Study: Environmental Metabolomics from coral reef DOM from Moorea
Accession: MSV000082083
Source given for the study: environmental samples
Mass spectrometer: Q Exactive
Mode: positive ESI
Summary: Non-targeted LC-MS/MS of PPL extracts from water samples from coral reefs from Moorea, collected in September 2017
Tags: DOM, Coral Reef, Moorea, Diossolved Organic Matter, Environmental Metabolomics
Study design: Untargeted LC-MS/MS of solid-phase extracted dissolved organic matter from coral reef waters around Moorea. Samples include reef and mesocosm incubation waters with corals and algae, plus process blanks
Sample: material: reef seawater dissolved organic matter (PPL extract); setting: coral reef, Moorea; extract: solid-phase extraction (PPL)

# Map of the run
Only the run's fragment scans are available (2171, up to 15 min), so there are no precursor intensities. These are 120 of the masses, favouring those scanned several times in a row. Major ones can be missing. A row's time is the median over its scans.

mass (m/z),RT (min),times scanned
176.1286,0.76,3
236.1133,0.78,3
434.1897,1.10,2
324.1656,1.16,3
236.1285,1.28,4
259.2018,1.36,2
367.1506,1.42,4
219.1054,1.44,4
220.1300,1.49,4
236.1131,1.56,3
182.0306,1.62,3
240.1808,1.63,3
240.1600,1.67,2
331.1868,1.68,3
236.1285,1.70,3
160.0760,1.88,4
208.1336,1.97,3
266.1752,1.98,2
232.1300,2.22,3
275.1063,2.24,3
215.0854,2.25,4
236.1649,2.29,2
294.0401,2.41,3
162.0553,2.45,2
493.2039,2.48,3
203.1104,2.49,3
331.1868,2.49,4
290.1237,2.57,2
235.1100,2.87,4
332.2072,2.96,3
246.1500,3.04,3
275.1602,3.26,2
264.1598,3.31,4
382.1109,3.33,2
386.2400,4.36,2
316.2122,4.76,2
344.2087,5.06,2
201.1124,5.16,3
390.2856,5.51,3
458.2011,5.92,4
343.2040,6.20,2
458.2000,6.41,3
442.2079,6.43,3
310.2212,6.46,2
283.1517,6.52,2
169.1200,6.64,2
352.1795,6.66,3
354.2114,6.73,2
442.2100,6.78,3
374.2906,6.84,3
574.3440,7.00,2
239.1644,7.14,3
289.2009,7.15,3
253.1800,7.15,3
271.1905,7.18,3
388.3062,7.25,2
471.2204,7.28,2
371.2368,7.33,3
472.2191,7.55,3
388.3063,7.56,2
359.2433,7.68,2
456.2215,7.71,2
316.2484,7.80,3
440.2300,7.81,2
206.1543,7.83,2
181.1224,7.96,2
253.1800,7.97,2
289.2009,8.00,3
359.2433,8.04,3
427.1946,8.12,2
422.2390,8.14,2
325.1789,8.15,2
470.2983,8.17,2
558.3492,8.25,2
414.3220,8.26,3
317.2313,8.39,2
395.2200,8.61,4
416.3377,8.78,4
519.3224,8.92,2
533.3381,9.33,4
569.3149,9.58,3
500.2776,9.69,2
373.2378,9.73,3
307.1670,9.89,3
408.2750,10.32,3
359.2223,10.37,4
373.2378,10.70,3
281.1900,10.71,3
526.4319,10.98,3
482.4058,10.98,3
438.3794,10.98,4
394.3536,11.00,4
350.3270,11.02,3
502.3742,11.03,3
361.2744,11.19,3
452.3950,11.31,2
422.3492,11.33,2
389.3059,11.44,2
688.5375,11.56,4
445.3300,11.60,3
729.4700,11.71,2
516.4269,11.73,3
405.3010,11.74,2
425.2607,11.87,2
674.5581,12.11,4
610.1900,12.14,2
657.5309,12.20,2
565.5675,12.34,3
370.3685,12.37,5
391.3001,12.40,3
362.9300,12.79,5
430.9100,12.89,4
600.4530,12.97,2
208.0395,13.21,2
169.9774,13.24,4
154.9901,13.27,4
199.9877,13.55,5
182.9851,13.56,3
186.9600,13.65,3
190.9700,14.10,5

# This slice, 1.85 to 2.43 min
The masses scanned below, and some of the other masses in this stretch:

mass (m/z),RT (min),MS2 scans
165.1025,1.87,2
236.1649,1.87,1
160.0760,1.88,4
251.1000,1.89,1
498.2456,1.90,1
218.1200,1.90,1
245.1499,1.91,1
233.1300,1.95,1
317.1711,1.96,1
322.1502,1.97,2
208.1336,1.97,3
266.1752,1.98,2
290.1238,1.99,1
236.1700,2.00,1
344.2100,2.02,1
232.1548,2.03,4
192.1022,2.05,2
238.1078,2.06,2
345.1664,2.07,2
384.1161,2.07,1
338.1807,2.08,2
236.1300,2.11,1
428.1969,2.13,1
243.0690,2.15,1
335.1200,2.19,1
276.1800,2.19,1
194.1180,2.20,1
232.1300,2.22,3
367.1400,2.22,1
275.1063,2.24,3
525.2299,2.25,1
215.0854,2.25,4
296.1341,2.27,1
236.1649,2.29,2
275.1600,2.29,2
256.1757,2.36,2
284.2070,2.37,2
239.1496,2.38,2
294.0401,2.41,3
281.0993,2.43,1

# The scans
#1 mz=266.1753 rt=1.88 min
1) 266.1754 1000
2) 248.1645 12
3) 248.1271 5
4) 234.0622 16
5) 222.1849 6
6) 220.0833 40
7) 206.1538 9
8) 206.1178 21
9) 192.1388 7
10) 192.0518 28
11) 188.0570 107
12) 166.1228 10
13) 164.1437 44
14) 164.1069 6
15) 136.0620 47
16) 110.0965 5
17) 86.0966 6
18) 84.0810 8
Best ion formula, uncertain: C15H24NO3+. This scan alone may not settle the call.

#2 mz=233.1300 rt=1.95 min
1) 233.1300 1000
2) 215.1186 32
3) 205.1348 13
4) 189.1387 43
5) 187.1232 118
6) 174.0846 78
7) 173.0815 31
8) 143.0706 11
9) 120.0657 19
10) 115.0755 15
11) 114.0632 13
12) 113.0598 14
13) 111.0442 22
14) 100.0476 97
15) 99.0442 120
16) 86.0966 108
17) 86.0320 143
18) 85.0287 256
Mass differences fit H2O to 215.1186. Small ions: 115.0755 C6H11O2+, 113.0598 C6H9O2+, 111.0442 C6H7O2+, 99.0442 C5H7O2+, 86.0966 C5H12N+, 85.0287 C4H5O2+. Commonly read as 86.0966 (leucine or isoleucine immonium), though other structures fit. No formula scored well. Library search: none.

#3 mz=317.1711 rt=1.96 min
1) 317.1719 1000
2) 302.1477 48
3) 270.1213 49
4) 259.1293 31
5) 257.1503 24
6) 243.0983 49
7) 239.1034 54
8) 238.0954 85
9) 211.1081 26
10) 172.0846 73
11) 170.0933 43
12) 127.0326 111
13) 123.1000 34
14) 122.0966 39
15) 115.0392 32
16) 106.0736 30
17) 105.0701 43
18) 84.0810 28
Best ion formula, uncertain: C14H25N2O6+. This scan alone may not settle the call. Estimated probability 0.68.
Peak formulas, by exact mass:
  84.0810 = C5H10N+
  105.0701 = C8H9+
  115.0392 = C5H7O3+
  122.0966 = C8H12N+
  211.1081 = C10H15N2O3+
  238.0954 = C11H14N2O4+•
  239.1034 = C11H15N2O4+
  243.0983 = C10H15N2O5+ (loss of C4H10O)
  257.1503 = C12H21N2O4+ (loss of C2H4O2)
  259.1293 = C11H19N2O5+ (loss of C3H6O)
  270.1213 = C12H18N2O5+•
  302.1477 = C13H22N2O6+•
  317.1719 = C14H25N2O6+ (precursor)

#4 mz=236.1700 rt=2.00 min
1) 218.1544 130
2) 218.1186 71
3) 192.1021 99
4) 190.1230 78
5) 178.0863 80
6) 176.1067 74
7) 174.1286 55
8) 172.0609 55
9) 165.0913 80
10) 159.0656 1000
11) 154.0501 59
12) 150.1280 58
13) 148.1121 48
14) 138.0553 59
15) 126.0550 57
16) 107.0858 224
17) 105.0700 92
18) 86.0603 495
No formula scored well. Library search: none.

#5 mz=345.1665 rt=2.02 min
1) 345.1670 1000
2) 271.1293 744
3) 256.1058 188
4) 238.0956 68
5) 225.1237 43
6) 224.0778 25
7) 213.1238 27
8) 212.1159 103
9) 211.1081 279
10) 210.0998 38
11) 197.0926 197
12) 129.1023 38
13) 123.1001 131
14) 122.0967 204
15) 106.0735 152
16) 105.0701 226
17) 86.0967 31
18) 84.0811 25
C15H25N2O7+; most likely C15H24N2O7 as [M+H]+. No structure assigned. Estimated probability 0.85.
Peak formulas, by exact mass:
  86.0967 = C5H12N+
  105.0701 = C8H9+
  122.0967 = C8H12N+
  129.1023 = C6H13N2O+
  197.0926 = C9H13N2O3+
  211.1081 = C10H15N2O3+
  212.1159 = C10H16N2O3+•
  225.1237 = C11H17N2O3+
  256.1058 = C11H16N2O5+•
  271.1293 = C12H19N2O5+ (loss of C3H6O2)
  345.1670 = C15H25N2O7+ (precursor)

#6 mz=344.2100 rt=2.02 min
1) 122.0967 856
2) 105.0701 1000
Small ions: 122.0967 C8H12N+, 105.0701 C8H9+. Formula candidates: C16H31N3O3P+, score 0.10. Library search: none.

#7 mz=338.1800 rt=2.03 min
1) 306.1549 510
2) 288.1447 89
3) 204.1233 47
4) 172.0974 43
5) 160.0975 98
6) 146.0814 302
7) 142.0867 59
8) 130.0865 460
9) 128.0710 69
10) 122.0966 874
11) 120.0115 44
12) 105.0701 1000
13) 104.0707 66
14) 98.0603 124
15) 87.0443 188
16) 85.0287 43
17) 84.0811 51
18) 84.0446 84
Best ion formula, uncertain: C14H28NO8+. This scan alone may not settle the call. Estimated probability 0.56.
Peak formulas, by exact mass:
  84.0446 = C4H6NO+
  84.0811 = C5H10N+
  85.0287 = C4H5O2+
  87.0443 = C4H7O2+
  98.0603 = C5H8NO+
  104.0707 = C4H10NO2+
  105.0701 = C8H9+
  122.0966 = C8H12N+
  128.0710 = C6H10NO2+
  130.0865 = C6H12NO2+
  142.0867 = C7H12NO2+
  146.0814 = C6H12NO3+
  160.0975 = C7H14NO3+
  172.0974 = C8H14NO3+
  204.1233 = C9H18NO4+
  288.1447 = C13H22NO6+
  306.1549 = C13H24NO7+ (loss of CH4O)

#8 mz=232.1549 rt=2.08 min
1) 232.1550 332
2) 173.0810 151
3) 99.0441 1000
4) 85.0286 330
The ion is C11H22NO4+. This scan alone may not settle the call. Estimated probability 0.98.
Peak formulas, by exact mass:
  85.0286 = C4H5O2+
  99.0441 = C5H7O2+
  173.0810 = C8H13O4+ (loss of C3H9N)
  232.1550 = C11H22NO4+ (precursor)

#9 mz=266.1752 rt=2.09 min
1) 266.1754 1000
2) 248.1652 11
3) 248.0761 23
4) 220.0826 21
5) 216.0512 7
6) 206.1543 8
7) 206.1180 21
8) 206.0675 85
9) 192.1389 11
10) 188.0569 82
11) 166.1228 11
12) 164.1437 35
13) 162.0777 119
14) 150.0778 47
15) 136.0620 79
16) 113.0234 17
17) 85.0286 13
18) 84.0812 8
Best ion formula, uncertain: C15H24NO3+. This scan alone may not settle the call.

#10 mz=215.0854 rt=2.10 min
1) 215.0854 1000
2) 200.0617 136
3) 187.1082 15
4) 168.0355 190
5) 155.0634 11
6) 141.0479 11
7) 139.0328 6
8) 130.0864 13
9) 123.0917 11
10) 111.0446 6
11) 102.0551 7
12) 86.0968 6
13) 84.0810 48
Formula candidates: C9H15N2O2S+, score 0.76. If right, neutral C9H14N2O2S, [M+H]+. If C9H15N2O2S+: assigned ions: 155.0634 C7H11N2S+, 141.0479 C6H9N2S+, 130.0864 C6H12NO2+, 123.0917 C7H11N2+, 84.0810 C5H10N+. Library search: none.

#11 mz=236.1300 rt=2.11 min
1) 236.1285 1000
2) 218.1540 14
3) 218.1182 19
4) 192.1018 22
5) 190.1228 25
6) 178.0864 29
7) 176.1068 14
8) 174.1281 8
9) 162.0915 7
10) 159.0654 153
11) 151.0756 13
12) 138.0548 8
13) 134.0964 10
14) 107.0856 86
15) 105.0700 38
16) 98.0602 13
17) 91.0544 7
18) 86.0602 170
C13H18NO3+; most likely C13H17NO3 as [M+H]+. No structure assigned. Estimated probability 0.76.
Peak formulas, by exact mass:
  86.0602 = C4H8NO+
  91.0544 = C7H7+
  98.0602 = C5H8NO+
  105.0700 = C8H9+
  107.0856 = C8H11+
  134.0964 = C9H12N+
  138.0548 = C7H8NO2+ (loss of C6H10O)
  151.0756 = C9H11O2+ (loss of C4H7NO)
  162.0915 = C10H12NO+ (loss of C3H6O2)
  174.1281 = C12H16N+ (loss of CH2O3)
  176.1068 = C11H14NO+ (loss of C2H4O2)
  178.0864 = C10H12NO2+ (loss of C3H6O)
  190.1228 = C12H16NO+ (loss of CH2O2)
  192.1018 = C11H14NO2+ (loss of C2H4O)
  218.1182 = C13H16NO2+ (loss of H2O)
  236.1285 = C13H18NO3+ (precursor)

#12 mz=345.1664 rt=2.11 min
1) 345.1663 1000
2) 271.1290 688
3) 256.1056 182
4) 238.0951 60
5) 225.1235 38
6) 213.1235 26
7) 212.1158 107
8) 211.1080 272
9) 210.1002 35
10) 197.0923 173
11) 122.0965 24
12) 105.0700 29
C15H25N2O7+; most likely C15H24N2O7 as [M+H]+. No structure assigned. Estimated probability 0.88. Class: Carboxylic acids and derivatives.
Peak formulas, by exact mass:
  105.0700 = C8H9+
  197.0923 = C9H13N2O3+
  211.1080 = C10H15N2O3+
  212.1158 = C10H16N2O3+•
  225.1235 = C11H17N2O3+
  256.1056 = C11H16N2O5+•
  271.1290 = C12H19N2O5+ (loss of C3H6O2)
  345.1663 = C15H25N2O7+ (precursor)

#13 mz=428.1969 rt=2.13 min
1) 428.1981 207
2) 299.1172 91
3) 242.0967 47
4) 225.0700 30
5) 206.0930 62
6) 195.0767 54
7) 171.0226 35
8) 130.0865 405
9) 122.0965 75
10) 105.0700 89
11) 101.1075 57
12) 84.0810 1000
Formula candidates: C26H26N3O3+, score 0.68; C18H30N5O5S+, score 0.26. If right, neutral C26H25N3O3, [M+H]+. If C26H26N3O3+: peaks explained: 299.1172 C20H15N2O+, 242.0967 C18H12N+, 206.0930 C10H12N3O2+, 195.0767 C9H11N2O3+, 130.0865 C6H12NO2+, 122.0965 C8H12N+, 105.0700 C8H9+, 101.1075 C5H13N2+, 84.0810 C5H10N+. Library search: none.

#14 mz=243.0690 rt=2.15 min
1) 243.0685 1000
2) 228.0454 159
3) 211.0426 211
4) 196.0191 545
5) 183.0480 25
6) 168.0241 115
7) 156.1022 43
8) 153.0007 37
Mass differences fit CH4O to 211.0426. Formula candidates: C11H15O4S+, score 0.68. If right, neutral C11H14O4S, [M+H]+. If C11H15O4S+: peaks explained: 211.0426 C10H11O3S+, 183.0480 C9H11O2S+, 153.0007 C7H5O2S+. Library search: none.

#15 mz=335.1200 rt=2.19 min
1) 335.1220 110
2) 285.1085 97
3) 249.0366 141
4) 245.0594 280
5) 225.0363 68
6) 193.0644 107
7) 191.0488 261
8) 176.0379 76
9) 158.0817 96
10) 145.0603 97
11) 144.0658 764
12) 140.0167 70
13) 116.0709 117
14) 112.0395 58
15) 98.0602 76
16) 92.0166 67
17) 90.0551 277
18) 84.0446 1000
Small ions: 158.0817 C7H12NO3+, 144.0658 C6H10NO3+, 116.0709 C5H10NO2+, 112.0395 C5H6NO2+, 98.0602 C5H8NO+, 90.0551 C3H8NO2+, 84.0446 C4H6NO+. Commonly read as 84.0446 (glutamate or glutamine fragment), though other structures fit. No formula scored well. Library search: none.

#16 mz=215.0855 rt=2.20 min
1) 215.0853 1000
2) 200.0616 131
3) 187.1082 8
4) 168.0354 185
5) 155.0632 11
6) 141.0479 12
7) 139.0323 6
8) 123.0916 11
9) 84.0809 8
Formula candidates: C9H15N2O2S+, score 0.72. If right, neutral C9H14N2O2S, [M+H]+. If C9H15N2O2S+: fragment formulas: 155.0632 C7H11N2S+, 141.0479 C6H9N2S+, 123.0916 C7H11N2+, 84.0809 C5H10N+. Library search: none.

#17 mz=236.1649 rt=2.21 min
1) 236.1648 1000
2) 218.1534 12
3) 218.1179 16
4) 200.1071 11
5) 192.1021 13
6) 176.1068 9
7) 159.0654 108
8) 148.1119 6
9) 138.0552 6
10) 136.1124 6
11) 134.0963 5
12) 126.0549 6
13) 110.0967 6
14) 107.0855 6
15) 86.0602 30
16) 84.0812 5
C14H22NO2+; most likely C14H21NO2 as [M+H]+. No structure assigned.

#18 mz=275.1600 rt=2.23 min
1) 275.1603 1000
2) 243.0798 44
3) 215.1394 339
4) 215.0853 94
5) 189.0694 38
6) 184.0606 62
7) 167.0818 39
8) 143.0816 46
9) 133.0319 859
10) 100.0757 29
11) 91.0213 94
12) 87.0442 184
Mass differences fit C2H4O2 to 215.1394. Small ions: 143.0816 C6H11N2O2+, 87.0442 C4H7O2+. No formula scored well. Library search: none.

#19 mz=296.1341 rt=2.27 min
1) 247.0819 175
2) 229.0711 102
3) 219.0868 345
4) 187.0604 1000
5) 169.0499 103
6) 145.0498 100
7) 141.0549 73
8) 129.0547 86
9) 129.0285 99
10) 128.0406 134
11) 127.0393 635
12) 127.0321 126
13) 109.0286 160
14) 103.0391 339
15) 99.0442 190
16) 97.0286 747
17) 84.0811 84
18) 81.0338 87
C11H22NO8+; most likely C11H18O8 as [M+NH4]+. No structure assigned. Estimated probability 0.97.
Peak formulas, by exact mass:
  81.0338 = C5H5O+
  97.0286 = C5H5O2+
  99.0442 = C5H7O2+
  103.0391 = C4H7O3+
  109.0286 = C6H5O2+
  127.0393 = C6H7O3+
  129.0547 = C6H9O3+
  141.0549 = C7H9O3+
  145.0498 = C6H9O4+
  169.0499 = C8H9O4+
  187.0604 = C8H11O5+
  219.0868 = C9H15O6+ (loss of C2H7NO2)
  229.0711 = C10H13O6+
  247.0819 = C10H15O7+

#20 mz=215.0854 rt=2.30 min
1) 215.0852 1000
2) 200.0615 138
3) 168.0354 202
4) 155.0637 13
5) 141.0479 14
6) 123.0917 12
Formula candidates: C9H15N2O2S+, score 0.79. If right, neutral C9H14N2O2S, [M+H]+. If C9H15N2O2S+: peaks explained: 155.0637 C7H11N2S+, 141.0479 C6H9N2S+, 123.0917 C7H11N2+. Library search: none.

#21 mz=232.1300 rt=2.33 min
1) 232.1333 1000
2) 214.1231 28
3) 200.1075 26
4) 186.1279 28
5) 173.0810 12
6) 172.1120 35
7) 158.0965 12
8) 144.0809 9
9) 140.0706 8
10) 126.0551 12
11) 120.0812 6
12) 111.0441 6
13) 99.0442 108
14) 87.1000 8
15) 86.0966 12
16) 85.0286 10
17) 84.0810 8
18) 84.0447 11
Small ions: 173.0810 C8H13O4+, 158.0965 C11H12N+, 140.0706 C7H10NO2+, 126.0551 C6H8NO2+, 120.0812 C8H10N+, 111.0441 C6H7O2+, 99.0442 C5H7O2+, 86.0966 C5H12N+, 85.0286 C4H5O2+, 84.0810 C5H10N+, 84.0447 C4H6NO+. No formula scored well. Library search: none.

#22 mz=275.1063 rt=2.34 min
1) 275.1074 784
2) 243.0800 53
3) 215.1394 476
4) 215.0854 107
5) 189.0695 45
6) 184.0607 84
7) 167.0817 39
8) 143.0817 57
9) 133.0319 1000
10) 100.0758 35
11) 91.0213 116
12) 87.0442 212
The ion is C11H19N2O4S+. Estimated probability 0.98. Class: Carboxylic acids and derivatives.
Peak formulas, by exact mass:
  87.0442 = C4H7O2+
  91.0213 = C3H7OS+
  133.0319 = C5H9O2S+
  143.0817 = C6H11N2O2+
  184.0607 = C8H10NO4+ (loss of C3H9NS)
  189.0695 = C7H13N2O2S+ (loss of C4H6O2)
  215.0854 = C9H15N2O2S+ (loss of C2H4O2)
  215.1394 = C10H19N2O3+ (loss of COS)
  243.0800 = C10H15N2O3S+ (loss of CH4O)
  275.1074 = C11H19N2O4S+ (precursor)

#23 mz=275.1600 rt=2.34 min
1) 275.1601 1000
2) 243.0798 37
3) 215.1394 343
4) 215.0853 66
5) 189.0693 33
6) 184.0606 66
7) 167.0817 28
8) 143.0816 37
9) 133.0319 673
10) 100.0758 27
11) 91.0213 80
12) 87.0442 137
Mass differences fit C2H4O2 to 215.1394. Small ions: 143.0816 C6H11N2O2+, 87.0442 C4H7O2+. No formula scored well. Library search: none.

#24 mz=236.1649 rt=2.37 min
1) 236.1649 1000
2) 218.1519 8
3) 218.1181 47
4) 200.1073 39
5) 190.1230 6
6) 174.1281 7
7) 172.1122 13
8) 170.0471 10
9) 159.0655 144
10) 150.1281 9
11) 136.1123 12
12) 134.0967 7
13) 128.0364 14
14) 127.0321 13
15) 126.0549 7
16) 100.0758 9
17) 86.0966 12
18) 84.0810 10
Best ion formula, uncertain: C14H22NO2+. This scan alone may not settle the call.

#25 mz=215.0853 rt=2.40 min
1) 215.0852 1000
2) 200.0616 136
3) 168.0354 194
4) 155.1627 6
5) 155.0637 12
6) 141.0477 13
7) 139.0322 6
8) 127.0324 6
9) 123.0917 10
Formula candidates: C9H15N2O2S+, score 0.85. If right, neutral C9H14N2O2S, [M+H]+. If C9H15N2O2S+: fragment formulas: 155.0637 C7H11N2S+, 141.0477 C6H9N2S+, 123.0917 C7H11N2+. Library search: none.

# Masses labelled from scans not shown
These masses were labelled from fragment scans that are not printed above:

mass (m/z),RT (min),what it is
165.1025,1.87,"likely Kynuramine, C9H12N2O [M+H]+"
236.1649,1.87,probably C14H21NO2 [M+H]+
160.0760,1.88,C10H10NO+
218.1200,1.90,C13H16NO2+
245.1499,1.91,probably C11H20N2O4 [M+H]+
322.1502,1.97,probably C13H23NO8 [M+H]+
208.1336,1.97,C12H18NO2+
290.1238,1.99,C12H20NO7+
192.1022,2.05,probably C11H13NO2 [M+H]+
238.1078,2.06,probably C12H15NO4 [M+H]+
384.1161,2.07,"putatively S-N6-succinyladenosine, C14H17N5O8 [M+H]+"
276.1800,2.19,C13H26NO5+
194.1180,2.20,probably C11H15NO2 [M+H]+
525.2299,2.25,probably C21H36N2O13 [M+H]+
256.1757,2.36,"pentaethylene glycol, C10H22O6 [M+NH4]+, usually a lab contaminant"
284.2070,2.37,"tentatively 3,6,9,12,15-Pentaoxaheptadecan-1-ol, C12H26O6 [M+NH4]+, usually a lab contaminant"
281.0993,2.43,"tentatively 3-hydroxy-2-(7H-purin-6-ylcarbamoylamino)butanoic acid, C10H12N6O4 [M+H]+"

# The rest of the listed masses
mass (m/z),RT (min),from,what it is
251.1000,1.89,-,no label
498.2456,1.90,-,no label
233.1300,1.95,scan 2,no label
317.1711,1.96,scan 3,tentatively C14H25N2O6+
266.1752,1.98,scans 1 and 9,tentatively C15H24NO3+
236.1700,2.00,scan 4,no label
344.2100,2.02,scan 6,no label
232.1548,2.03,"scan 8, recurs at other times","probably C11H22NO4+ (perhaps background, or a peak's tail)"
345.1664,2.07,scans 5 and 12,probably C15H24N2O7 [M+H]+
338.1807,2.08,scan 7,tentatively C14H28NO8+
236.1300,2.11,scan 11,probably C13H17NO3 [M+H]+
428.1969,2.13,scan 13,no label
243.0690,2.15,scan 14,no label
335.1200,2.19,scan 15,no label
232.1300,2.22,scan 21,no label
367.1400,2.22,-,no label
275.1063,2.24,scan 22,C11H19N2O4S+
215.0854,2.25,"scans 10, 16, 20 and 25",no label
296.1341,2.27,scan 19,probably C11H18O8 [M+NH4]+
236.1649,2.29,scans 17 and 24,probably C14H21NO2 [M+H]+
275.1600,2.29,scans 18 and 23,no label
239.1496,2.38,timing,"probably [M+H]+ of the molecule that gives 256.1757 (pentaethylene glycol), usually a lab contaminant"
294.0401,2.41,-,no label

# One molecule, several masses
- At 2.36 min, 2 masses probably come from one molecule, pentaethylene glycol (C10H22O6), usually a lab contaminant: 256.1757 [M+NH4]+ and 239.1496 [M+H]+.